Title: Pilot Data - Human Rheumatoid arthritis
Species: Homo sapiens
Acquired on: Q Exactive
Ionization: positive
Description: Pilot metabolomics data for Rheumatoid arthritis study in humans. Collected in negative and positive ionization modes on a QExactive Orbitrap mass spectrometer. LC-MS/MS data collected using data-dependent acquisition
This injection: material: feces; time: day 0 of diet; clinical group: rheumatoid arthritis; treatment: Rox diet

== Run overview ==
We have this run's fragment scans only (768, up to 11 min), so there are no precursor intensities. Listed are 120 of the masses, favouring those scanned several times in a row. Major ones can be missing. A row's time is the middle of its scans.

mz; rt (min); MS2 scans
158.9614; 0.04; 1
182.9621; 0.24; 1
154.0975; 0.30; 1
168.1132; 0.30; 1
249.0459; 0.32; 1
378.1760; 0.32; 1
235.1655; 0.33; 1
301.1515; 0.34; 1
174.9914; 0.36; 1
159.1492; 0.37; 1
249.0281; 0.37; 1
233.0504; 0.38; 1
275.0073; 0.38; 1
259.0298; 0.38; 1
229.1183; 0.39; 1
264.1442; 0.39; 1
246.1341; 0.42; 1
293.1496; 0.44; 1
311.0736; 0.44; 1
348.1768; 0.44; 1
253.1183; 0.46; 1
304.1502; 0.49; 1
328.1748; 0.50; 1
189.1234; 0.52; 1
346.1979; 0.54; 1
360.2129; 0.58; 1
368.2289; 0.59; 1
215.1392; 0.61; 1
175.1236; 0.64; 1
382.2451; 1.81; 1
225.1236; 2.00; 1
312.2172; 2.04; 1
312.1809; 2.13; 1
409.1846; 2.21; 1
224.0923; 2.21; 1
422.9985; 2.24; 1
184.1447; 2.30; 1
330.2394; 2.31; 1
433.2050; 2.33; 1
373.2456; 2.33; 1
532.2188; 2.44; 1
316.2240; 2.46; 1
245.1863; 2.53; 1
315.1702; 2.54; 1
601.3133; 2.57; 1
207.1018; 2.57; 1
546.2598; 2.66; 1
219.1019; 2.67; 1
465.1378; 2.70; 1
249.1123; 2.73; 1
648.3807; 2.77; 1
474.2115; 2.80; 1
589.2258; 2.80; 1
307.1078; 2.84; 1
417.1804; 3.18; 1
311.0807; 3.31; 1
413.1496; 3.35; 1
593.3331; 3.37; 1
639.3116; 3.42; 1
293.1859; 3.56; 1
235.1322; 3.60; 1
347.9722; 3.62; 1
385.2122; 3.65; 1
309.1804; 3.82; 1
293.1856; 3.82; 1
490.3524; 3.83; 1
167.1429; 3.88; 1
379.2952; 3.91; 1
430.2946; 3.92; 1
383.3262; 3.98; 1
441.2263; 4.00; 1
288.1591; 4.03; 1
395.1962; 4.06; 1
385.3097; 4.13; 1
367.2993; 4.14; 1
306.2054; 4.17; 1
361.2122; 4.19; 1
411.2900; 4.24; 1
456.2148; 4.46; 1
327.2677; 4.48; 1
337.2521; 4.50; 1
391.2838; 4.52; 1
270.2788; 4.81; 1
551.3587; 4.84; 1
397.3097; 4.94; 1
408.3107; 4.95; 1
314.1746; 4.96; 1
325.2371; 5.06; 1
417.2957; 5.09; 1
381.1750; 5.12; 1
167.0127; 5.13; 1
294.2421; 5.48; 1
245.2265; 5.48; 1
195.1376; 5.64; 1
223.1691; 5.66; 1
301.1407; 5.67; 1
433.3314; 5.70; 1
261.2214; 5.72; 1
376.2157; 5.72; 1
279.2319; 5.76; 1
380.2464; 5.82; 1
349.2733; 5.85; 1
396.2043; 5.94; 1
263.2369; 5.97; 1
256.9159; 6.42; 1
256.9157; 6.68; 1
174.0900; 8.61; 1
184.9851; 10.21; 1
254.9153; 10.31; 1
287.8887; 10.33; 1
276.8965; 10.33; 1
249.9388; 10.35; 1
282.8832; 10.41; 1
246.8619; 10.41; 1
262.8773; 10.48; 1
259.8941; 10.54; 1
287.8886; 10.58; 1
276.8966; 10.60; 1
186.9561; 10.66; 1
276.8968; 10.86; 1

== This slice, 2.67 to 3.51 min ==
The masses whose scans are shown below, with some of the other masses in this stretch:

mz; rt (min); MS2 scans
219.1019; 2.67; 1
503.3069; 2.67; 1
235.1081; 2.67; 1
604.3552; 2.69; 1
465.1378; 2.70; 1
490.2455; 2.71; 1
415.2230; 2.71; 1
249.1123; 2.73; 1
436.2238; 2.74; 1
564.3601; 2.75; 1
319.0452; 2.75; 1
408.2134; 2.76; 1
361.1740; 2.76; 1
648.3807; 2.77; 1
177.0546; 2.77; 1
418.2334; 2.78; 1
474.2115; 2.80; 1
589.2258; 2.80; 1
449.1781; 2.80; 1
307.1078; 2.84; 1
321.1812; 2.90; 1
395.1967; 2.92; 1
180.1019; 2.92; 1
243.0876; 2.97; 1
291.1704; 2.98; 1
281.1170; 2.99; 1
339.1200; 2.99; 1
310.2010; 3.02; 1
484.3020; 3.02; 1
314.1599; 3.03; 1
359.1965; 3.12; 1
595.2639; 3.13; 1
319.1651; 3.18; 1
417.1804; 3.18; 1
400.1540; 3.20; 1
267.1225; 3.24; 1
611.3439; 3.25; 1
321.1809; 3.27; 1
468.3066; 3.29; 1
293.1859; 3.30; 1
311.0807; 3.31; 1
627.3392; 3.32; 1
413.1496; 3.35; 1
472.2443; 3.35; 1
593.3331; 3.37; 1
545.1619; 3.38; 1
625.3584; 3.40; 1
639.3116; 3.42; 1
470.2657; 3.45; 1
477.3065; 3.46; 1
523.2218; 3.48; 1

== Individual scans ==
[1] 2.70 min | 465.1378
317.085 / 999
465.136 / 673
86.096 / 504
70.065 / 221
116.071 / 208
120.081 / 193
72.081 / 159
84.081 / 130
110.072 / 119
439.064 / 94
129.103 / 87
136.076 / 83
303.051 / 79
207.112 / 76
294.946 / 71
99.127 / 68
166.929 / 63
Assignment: Fragments with one fitting formula: 136.076 C8H10NO+, 129.103 C6H13N2O+, 120.081 C8H10N+, 116.071 C5H10NO2+, 110.072 C5H8N3+, 86.096 C5H12N+, 84.081 C5H10N+, 72.081 C4H10N+, 70.065 C4H8N+. Commonly read as 120.081 (phenylalanine immonium), 86.096 (leucine or isoleucine immonium), 70.065 (proline immonium), though other structures fit. Candidate ion formulas, none certain: C21H22N4NaO7+ 0.13. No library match.

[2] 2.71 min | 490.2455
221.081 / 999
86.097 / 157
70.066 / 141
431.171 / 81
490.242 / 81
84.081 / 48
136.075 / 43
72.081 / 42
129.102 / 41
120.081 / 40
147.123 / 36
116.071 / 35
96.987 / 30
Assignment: Fragments with one fitting formula: 86.097 C5H12N+, 70.066 C4H8N+. Commonly read as 86.097 (leucine or isoleucine immonium), though other structures fit. No formula scored well. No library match.

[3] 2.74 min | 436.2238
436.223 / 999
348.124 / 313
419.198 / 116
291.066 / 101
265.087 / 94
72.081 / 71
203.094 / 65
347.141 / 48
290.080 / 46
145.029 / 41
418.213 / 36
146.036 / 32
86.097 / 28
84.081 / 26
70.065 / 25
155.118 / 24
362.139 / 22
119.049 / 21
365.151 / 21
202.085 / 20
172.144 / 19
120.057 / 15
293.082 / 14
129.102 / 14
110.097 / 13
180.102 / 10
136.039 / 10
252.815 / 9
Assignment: Likely formula C25H29N3O4 ([M+H]+, ion C25H30N3O4+).
Possible structures for C25H29N3O4 [M+H]+ (probability):
  Cadabicine, O=C1C=Cc2ccc(O)c(c2)Oc2ccc(cc2)C=CC(=O)NCCCNCCCCN1 (21%)
  O=C1C=Cc2ccc(cc2)Oc2cc(ccc2O)C=CC(=O)NCCCNCCCCN1 (in silico) (8%)
  none of these (71%)
Assigned peaks:
  436.223 = C25H30N3O4+ (precursor)
  419.198 = C25H27N2O4+ (NH3 lost)
  418.213 = C25H28N3O3+ (H2O lost)
  362.139 = C22H20NO4+ (C3H10N2 lost)
  348.124 = C21H18NO4+ (C4H12N2 lost)
  293.082 = C18H13O4+ (C7H17N3 lost)
  291.066 = C18H11O4+ (C7H19N3 lost)
  265.087 = C17H13O3+ (C8H17N3O lost)
  203.094 = C12H13NO2+•
  202.085 = C12H12NO2+
  172.144 = C8H18N3O+
  155.118 = C8H15N2O+
  146.036 = C9H6O2+•
  145.029 = C9H5O2+
  129.102 = C6H13N2O+
  119.049 = C8H7O+
  110.097 = C7H12N+
  86.097 = C5H12N+
  84.081 = C5H10N+
  72.081 = C4H10N+
  70.065 = C4H8N+

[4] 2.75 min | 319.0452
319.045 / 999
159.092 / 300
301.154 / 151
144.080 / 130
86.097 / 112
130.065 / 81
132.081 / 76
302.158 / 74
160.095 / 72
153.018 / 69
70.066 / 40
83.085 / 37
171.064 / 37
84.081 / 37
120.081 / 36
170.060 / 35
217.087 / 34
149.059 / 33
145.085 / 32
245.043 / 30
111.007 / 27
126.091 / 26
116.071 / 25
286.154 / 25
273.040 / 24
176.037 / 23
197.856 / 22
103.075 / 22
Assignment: Fragments with one fitting formula: 116.071 C5H10NO2+, 111.007 C5H3O3+, 103.075 C5H11O2+, 86.097 C5H12N+, 84.081 C5H10N+, 83.085 C6H11+, 70.066 C4H8N+. Commonly read as 86.097 (leucine or isoleucine immonium), though other structures fit. No formula scored well. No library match.

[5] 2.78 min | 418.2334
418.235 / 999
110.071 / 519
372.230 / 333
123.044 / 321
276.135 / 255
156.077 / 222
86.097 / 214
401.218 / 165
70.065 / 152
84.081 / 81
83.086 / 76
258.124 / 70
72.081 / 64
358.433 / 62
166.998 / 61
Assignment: Likely formula C22H31N3O5 ([M+H]+, ion C22H32N3O5+). Likely class: Carboxylic acids and derivatives.
Possible structures for C22H31N3O5 [M+H]+ (probability):
  O=C(CCCCCCCCCc1ccc(O)c(O)c1)NC(Cc1cnc[nH]1)C(=O)O (in silico) (7%)
  CCCCCCCC(Cc1ccc(O)c(O)c1)C(=O)NC(Cc1cnc[nH]1)C(=O)O (in silico) (4%)
  none of these (89%)
Assigned peaks:
  418.235 = C22H32N3O5+ (precursor)
  276.135 = C14H18N3O3+ (C8H14O2 lost)
  258.124 = C14H16N3O2+ (C8H16O3 lost)
  156.077 = C6H10N3O2+
  123.044 = C7H7O2+
  110.071 = C5H8N3+
  86.097 = C5H12N+
  84.081 = C5H10N+
  83.086 = C6H11+
  72.081 = C4H10N+
  70.065 = C4H8N+

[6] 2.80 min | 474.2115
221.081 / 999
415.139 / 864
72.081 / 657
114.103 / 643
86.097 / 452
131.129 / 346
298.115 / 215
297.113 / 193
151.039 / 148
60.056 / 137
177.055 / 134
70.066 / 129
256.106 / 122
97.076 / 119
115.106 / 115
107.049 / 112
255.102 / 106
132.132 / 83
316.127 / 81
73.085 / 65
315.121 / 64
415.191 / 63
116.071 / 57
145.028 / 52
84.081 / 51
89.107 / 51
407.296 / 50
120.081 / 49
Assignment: Losses from the precursor: C3H9N to 415.139. Fragments with one fitting formula: 131.129 C5H15N4+, 116.071 C5H10NO2+, 114.103 C5H12N3+, 107.049 C7H7O+, 97.076 C5H9N2+, 89.107 C4H13N2+, 86.097 C5H12N+, 84.081 C5H10N+, 72.081 C4H10N+, 70.066 C4H8N+. Commonly read as 86.097 (leucine or isoleucine immonium), though other structures fit. No formula scored well. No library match.

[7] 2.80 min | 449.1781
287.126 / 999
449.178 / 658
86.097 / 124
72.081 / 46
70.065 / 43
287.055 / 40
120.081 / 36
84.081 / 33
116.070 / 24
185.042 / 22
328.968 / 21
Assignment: Losses from the precursor: C6H10O5 to 287.126. Fragments with one fitting formula: 86.097 C5H12N+. No formula scored well. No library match.

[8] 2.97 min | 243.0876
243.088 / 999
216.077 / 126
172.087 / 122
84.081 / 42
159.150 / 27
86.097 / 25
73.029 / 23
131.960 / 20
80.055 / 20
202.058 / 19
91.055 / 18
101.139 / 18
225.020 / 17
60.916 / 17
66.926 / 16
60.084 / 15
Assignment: [M+H]+ of C12H10N4O2; probably lumichrome, Cc1cc2nc3[nH]c(=O)[nH]c(=O)c3nc2cc1C or a near isomer. Likely class: Pteridines and derivatives.
Possible structures for C12H10N4O2 [M+H]+ (probability):
  lumichrome, Cc1cc2nc3[nH]c(=O)[nH]c(=O)c3nc2cc1C (34%)
  9,10-dimethylbenzo[g]pteridine-2,4-dione, Cc1cccc2nc3c(=O)[nH]c(=O)nc-3n(C)c12 (5%)
  none of these (61%)
Assigned peaks:
  243.088 = C12H11N4O2+ (precursor)
  216.077 = C11H10N3O2+ (HCN lost)
  172.087 = C10H10N3+ (C2HNO2 lost)
  91.055 = C7H7+ (C5H4N4O2 lost)
  73.029 = C3H5O2+ (C9H6N4 lost)

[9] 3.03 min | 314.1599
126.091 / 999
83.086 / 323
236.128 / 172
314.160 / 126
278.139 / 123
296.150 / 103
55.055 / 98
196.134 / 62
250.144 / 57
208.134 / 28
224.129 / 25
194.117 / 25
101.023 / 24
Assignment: Composition C15H24NO6+; not identified further. Likely class: Carboxylic acids and derivatives.
Assigned peaks:
  314.160 = C15H24NO6+ (precursor)
  296.150 = C15H22NO5+ (H2O lost)
  278.139 = C15H20NO4+ (2 H2O lost)
  250.144 = C14H20NO3+ (CH2O2 + H2O lost)
  236.128 = C13H18NO3+ (C2H6O3 lost)
  196.134 = C11H18NO2+ (C4H6O4 lost)
  126.091 = C7H12NO+ (C8H12O5 lost)
  83.086 = C6H11+
  55.055 = C4H7+

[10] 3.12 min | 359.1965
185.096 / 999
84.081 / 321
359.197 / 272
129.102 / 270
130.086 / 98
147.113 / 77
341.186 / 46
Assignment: Likely formula C20H26N2O4 ([M+H]+, ion C20H27N2O4+).
Possible structures for C20H26N2O4 [M+H]+ (probability):
  COc1ccc2cc(C(C)C(=O)NC(CCCCN)C(=O)O)ccc2c1 (21%)
  COc1ccc2cc(C(C)C(=O)NCCCCC(N)C(=O)O)ccc2c1 (14%)
  none of these (65%)
Assigned peaks:
  359.197 = C20H27N2O4+ (precursor)
  341.186 = C20H25N2O3+ (H2O lost)
  185.096 = C13H13O+ (C7H14N2O3 lost)
  147.113 = C6H15N2O2+
  130.086 = C6H12NO2+
  129.102 = C6H13N2O+
  84.081 = C5H10N+

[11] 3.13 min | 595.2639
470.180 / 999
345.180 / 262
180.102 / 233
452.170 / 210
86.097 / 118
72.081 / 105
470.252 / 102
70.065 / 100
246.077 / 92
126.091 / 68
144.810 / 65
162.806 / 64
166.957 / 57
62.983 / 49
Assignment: Fragments with one fitting formula: 126.091 C7H12NO+, 86.097 C5H12N+, 72.081 C4H10N+, 70.065 C4H8N+. No formula scored well. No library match.

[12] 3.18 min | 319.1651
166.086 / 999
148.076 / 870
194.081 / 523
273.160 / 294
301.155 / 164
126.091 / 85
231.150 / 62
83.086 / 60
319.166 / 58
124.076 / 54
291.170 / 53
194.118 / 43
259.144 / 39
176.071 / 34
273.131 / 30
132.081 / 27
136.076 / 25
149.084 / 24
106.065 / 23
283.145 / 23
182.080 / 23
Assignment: Likely formula C17H22N2O4 ([M+H]+, ion C17H23N2O4+).
Assigned peaks:
  319.166 = C17H23N2O4+ (precursor)
  301.155 = C17H21N2O3+ (H2O lost)
  291.170 = C16H23N2O3+ (CO lost)
  273.160 = C16H21N2O2+ (CH2O2 lost)
  231.150 = C14H19N2O+ (C3H4O3 lost)
  194.118 = C11H16NO2+ (C6H7NO2 lost)
  194.081 = C10H12NO3+ (C7H11NO lost)
  166.086 = C9H12NO2+ (C8H11NO2 lost)
  148.076 = C9H10NO+ (C8H13NO3 lost)
  126.091 = C7H12NO+ (C10H11NO3 lost)
  124.076 = C7H10NO+ (C10H13NO3 lost)
  83.086 = C6H11+

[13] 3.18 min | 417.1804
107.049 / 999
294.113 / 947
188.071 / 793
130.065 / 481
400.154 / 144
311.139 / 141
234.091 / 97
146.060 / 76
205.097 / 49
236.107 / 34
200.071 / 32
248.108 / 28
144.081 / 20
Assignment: Likely formula C25H24N2O4 ([M+H]+, ion C25H25N2O4+).
Assigned peaks:
  400.154 = C25H22NO4+ (NH3 lost)
  311.139 = C18H19N2O3+ (C7H6O lost)
  294.113 = C18H16NO3+ (C7H9NO lost)
  234.091 = C16H12NO+ (C9H13NO3 lost)
  205.097 = C11H13N2O2+
  188.071 = C11H10NO2+
  146.060 = C9H8NO+
  130.065 = C9H8N+
  107.049 = C7H7O+

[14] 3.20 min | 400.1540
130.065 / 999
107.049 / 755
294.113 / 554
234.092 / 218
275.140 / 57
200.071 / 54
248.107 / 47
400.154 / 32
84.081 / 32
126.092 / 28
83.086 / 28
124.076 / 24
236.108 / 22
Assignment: Elutes with scan 13, and together they fit one molecule, C25H24N2O4, as [M+H]+ there and [M+H-NH3]+ here. The ion is then C25H22NO4+.
Assigned peaks:
  400.154 = C25H22NO4+ (precursor)
  294.113 = C18H16NO3+ (C7H6O lost)
  248.107 = C17H14NO+ (C8H8O3 lost)
  234.092 = C16H12NO+ (C9H10O3 lost)
  200.071 = C12H10NO2+
  130.065 = C9H8N+
  107.049 = C7H7O+

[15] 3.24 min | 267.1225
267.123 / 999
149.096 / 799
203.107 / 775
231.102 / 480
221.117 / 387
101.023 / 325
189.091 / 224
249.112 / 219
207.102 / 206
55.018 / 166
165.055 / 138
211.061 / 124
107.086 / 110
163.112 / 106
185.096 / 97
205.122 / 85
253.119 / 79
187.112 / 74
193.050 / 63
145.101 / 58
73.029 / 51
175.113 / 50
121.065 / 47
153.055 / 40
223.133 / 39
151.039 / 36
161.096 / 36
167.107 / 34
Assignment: Tentative composition C14H19O5+.
Assigned peaks:
  267.123 = C14H19O5+ (precursor)
  249.112 = C14H17O4+ (H2O lost)
  231.102 = C14H15O3+ (2 H2O lost)
  223.133 = C13H19O3+ (CO2 lost)
  221.117 = C13H17O3+ (CH2O2 lost)
  207.102 = C12H15O3+ (C2H4O2 lost)
  205.122 = C13H17O2+ (CH2O3 lost)
  203.107 = C13H15O2+ (CH2O2 + H2O lost)
  193.050 = C10H9O4+ (C4H10O lost)
  189.091 = C12H13O2+ (C2H6O3 lost)
  187.112 = C13H15O+ (CH4O4 lost)
  185.096 = C13H13O+
  175.113 = C12H15O+ (C2H4O4 lost)
  167.107 = C10H15O2+ (C4H4O3 lost)
  165.055 = C9H9O3+ (C5H10O2 lost)
  163.112 = C11H15O+ (C3H4O4 lost)
  161.096 = C11H13O+ (C3H6O4 lost)
  153.055 = C8H9O3+ (C6H10O2 lost)
  151.039 = C8H7O3+ (C6H12O2 lost)
  149.096 = C10H13O+ (C4H6O4 lost)
  145.101 = C11H13+ (C3H6O5 lost)
  121.065 = C8H9O+ (C6H10O4 lost)
  107.086 = C8H11+ (C6H8O5 lost)
  101.023 = C4H5O3+ (C10H14O2 lost)
  73.029 = C3H5O2+ (C11H14O3 lost)
  55.018 = C3H3O+

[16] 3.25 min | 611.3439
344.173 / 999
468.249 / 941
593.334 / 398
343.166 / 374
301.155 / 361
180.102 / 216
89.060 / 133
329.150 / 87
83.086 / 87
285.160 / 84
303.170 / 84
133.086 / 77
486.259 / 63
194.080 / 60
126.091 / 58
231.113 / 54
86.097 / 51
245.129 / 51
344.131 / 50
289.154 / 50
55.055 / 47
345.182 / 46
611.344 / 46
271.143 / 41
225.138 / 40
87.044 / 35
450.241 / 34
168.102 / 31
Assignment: Likely formula C33H46N4O7 ([M+H]+, ion C33H47N4O7+). Likely class: Tetrapyrroles and derivatives.
Assigned peaks:
  611.344 = C33H47N4O7+ (precursor)
  593.334 = C33H45N4O6+ (H2O lost)
  486.259 = C26H36N3O6+ (C7H11NO lost)
  468.249 = C26H34N3O5+ (C7H13NO2 lost)
  345.182 = C19H25N2O4+
  344.173 = C19H24N2O4+•
  343.166 = C19H23N2O4+
  329.150 = C18H21N2O4+
  303.170 = C17H23N2O3+
  301.155 = C17H21N2O3+
  289.154 = C16H21N2O3+
  285.160 = C17H21N2O2+
  271.143 = C16H19N2O2+
  245.129 = C14H17N2O2+
  231.113 = C13H15N2O2+
  180.102 = C10H14NO2+
  126.091 = C7H12NO+
  86.097 = C5H12N+
  83.086 = C6H11+
  55.055 = C4H7+

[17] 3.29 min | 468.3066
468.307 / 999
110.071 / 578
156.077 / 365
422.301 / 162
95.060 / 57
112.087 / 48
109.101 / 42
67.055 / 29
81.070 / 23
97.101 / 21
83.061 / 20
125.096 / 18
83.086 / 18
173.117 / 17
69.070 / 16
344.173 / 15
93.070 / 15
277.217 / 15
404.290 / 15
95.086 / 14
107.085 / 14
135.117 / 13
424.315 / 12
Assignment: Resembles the [M+H]+ spectrum of *NC(Cc1cnc[nH]1)C(=O)O with * = one 13:1 alkyl chain (m/z 336.2646); the precursor differs by +C5H8O4. Ion C24H42N3O6+, neutral C24H41N3O6. Treat the relationship as a lead only.
Assigned peaks:
  468.307 = C24H42N3O6+ (precursor)
  422.301 = C23H40N3O4+ (CH2O2 lost)
  156.077 = C6H10N3O2+
  112.087 = C5H10N3+
  110.071 = C5H8N3+
  97.101 = C7H13+
  95.060 = C5H7N2+
  83.086 = C6H11+
  83.061 = C4H7N2+
  69.070 = C5H9+

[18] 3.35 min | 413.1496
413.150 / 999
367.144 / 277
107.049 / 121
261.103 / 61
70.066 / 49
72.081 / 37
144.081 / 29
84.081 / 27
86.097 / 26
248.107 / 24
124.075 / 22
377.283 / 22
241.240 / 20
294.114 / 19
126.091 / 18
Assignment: Likely formula C25H20N2O4 ([M+H]+, ion C25H21N2O4+).
Assigned peaks:
  413.150 = C25H21N2O4+ (precursor)
  367.144 = C24H19N2O2+ (CH2O2 lost)
  261.103 = C17H13N2O+ (C8H8O3 lost)
  248.107 = C17H14NO+ (C8H7NO3 lost)
  144.081 = C10H10N+
  126.091 = C7H12NO+
  124.075 = C7H10NO+
  107.049 = C7H7O+
  84.081 = C5H10N+
  72.081 = C4H10N+
  70.066 = C4H8N+

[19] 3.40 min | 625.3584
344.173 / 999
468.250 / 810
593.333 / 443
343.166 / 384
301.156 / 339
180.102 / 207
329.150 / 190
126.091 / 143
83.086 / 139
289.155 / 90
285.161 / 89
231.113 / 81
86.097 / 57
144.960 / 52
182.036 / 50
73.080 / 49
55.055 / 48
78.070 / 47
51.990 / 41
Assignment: Likely formula C34H48N4O7 ([M+H]+, ion C34H49N4O7+). Likely class: Tetrapyrroles and derivatives.
Assigned peaks:
  593.333 = C33H45N4O6+ (CH4O lost)
  468.250 = C26H34N3O5+ (C8H15NO2 lost)
  344.173 = C19H24N2O4+•
  343.166 = C19H23N2O4+
  329.150 = C18H21N2O4+
  301.156 = C17H21N2O3+
  289.155 = C16H21N2O3+
  285.161 = C17H21N2O2+
  231.113 = C13H15N2O2+
  180.102 = C10H14NO2+
  126.091 = C7H12NO+
  86.097 = C5H12N+
  83.086 = C6H11+
  55.055 = C4H7+

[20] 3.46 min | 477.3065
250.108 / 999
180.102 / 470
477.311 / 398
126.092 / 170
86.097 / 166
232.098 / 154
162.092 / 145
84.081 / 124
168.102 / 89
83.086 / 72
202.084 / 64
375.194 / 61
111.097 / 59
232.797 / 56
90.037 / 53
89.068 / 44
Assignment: Fragments with one fitting formula: 168.102 C9H14NO2+, 126.092 C7H12NO+, 86.097 C5H12N+, 84.081 C5H10N+, 83.086 C6H11+. Commonly read as 86.097 (leucine or isoleucine immonium), though other structures fit. Candidate ion formulas, none certain: C25H41N4O5+ 0.08. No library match.

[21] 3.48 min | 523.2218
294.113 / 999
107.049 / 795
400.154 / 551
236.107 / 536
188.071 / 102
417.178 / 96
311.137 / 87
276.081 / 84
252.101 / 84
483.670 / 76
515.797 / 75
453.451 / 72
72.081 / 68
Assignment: Tentative composition C32H31N2O5+.
Assigned peaks:
  400.154 = C25H22NO4+ (C7H9NO lost)
  294.113 = C18H16NO3+
  252.101 = C16H14NO2+
  236.107 = C16H14NO+
  188.071 = C11H10NO2+
  107.049 = C7H7O+
  72.081 = C4H10N+

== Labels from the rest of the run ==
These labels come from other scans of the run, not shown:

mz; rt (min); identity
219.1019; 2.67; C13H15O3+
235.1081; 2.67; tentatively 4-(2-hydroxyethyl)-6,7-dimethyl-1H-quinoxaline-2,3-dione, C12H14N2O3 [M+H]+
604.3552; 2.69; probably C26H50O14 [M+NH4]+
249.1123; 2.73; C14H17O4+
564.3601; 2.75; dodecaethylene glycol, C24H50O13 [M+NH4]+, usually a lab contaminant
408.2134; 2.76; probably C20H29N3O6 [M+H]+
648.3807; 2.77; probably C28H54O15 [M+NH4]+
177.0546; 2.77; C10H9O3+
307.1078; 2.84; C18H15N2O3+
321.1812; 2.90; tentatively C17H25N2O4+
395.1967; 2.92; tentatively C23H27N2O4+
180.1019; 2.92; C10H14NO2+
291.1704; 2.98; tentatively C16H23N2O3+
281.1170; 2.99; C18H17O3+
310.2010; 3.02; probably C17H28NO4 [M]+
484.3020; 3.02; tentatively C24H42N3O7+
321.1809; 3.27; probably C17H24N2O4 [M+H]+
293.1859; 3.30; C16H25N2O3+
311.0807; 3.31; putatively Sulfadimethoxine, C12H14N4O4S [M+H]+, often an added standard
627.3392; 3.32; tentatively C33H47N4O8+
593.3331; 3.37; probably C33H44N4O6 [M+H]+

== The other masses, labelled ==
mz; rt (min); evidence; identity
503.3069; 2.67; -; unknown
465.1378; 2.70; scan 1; unknown
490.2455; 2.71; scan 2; unknown
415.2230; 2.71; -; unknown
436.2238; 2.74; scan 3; probably C25H29N3O4 [M+H]+
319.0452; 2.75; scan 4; unknown
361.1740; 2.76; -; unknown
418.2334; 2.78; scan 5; probably C22H31N3O5 [M+H]+
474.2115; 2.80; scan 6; unknown
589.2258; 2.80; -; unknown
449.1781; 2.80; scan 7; unknown
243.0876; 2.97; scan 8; likely lumichrome or an isomer, C12H10N4O2 [M+H]+
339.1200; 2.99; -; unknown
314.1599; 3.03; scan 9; C15H24NO6+
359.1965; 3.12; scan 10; probably C20H26N2O4 [M+H]+
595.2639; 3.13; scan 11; unknown
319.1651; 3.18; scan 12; probably C17H22N2O4 [M+H]+
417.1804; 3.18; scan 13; probably C25H24N2O4 [M+H]+
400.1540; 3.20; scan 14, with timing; probably [M+H-NH3]+ of the molecule that gives 417.1804 (C25H24N2O4)
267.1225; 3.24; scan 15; tentatively C14H19O5+
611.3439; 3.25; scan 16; probably C33H46N4O7 [M+H]+
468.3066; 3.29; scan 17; probably C24H41N3O6 [M+H]+
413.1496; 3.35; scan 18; probably C25H20N2O4 [M+H]+
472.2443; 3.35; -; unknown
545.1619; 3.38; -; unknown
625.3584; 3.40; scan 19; probably C34H48N4O7 [M+H]+
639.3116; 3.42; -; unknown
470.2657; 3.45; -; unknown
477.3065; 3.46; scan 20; unknown
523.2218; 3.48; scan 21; tentatively C32H31N2O5+

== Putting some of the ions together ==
- At 3.18 min, 2 masses probably come from one molecule, C25H24N2O4: 417.1804 [M+H]+ and 400.1540 [M+H-NH3]+.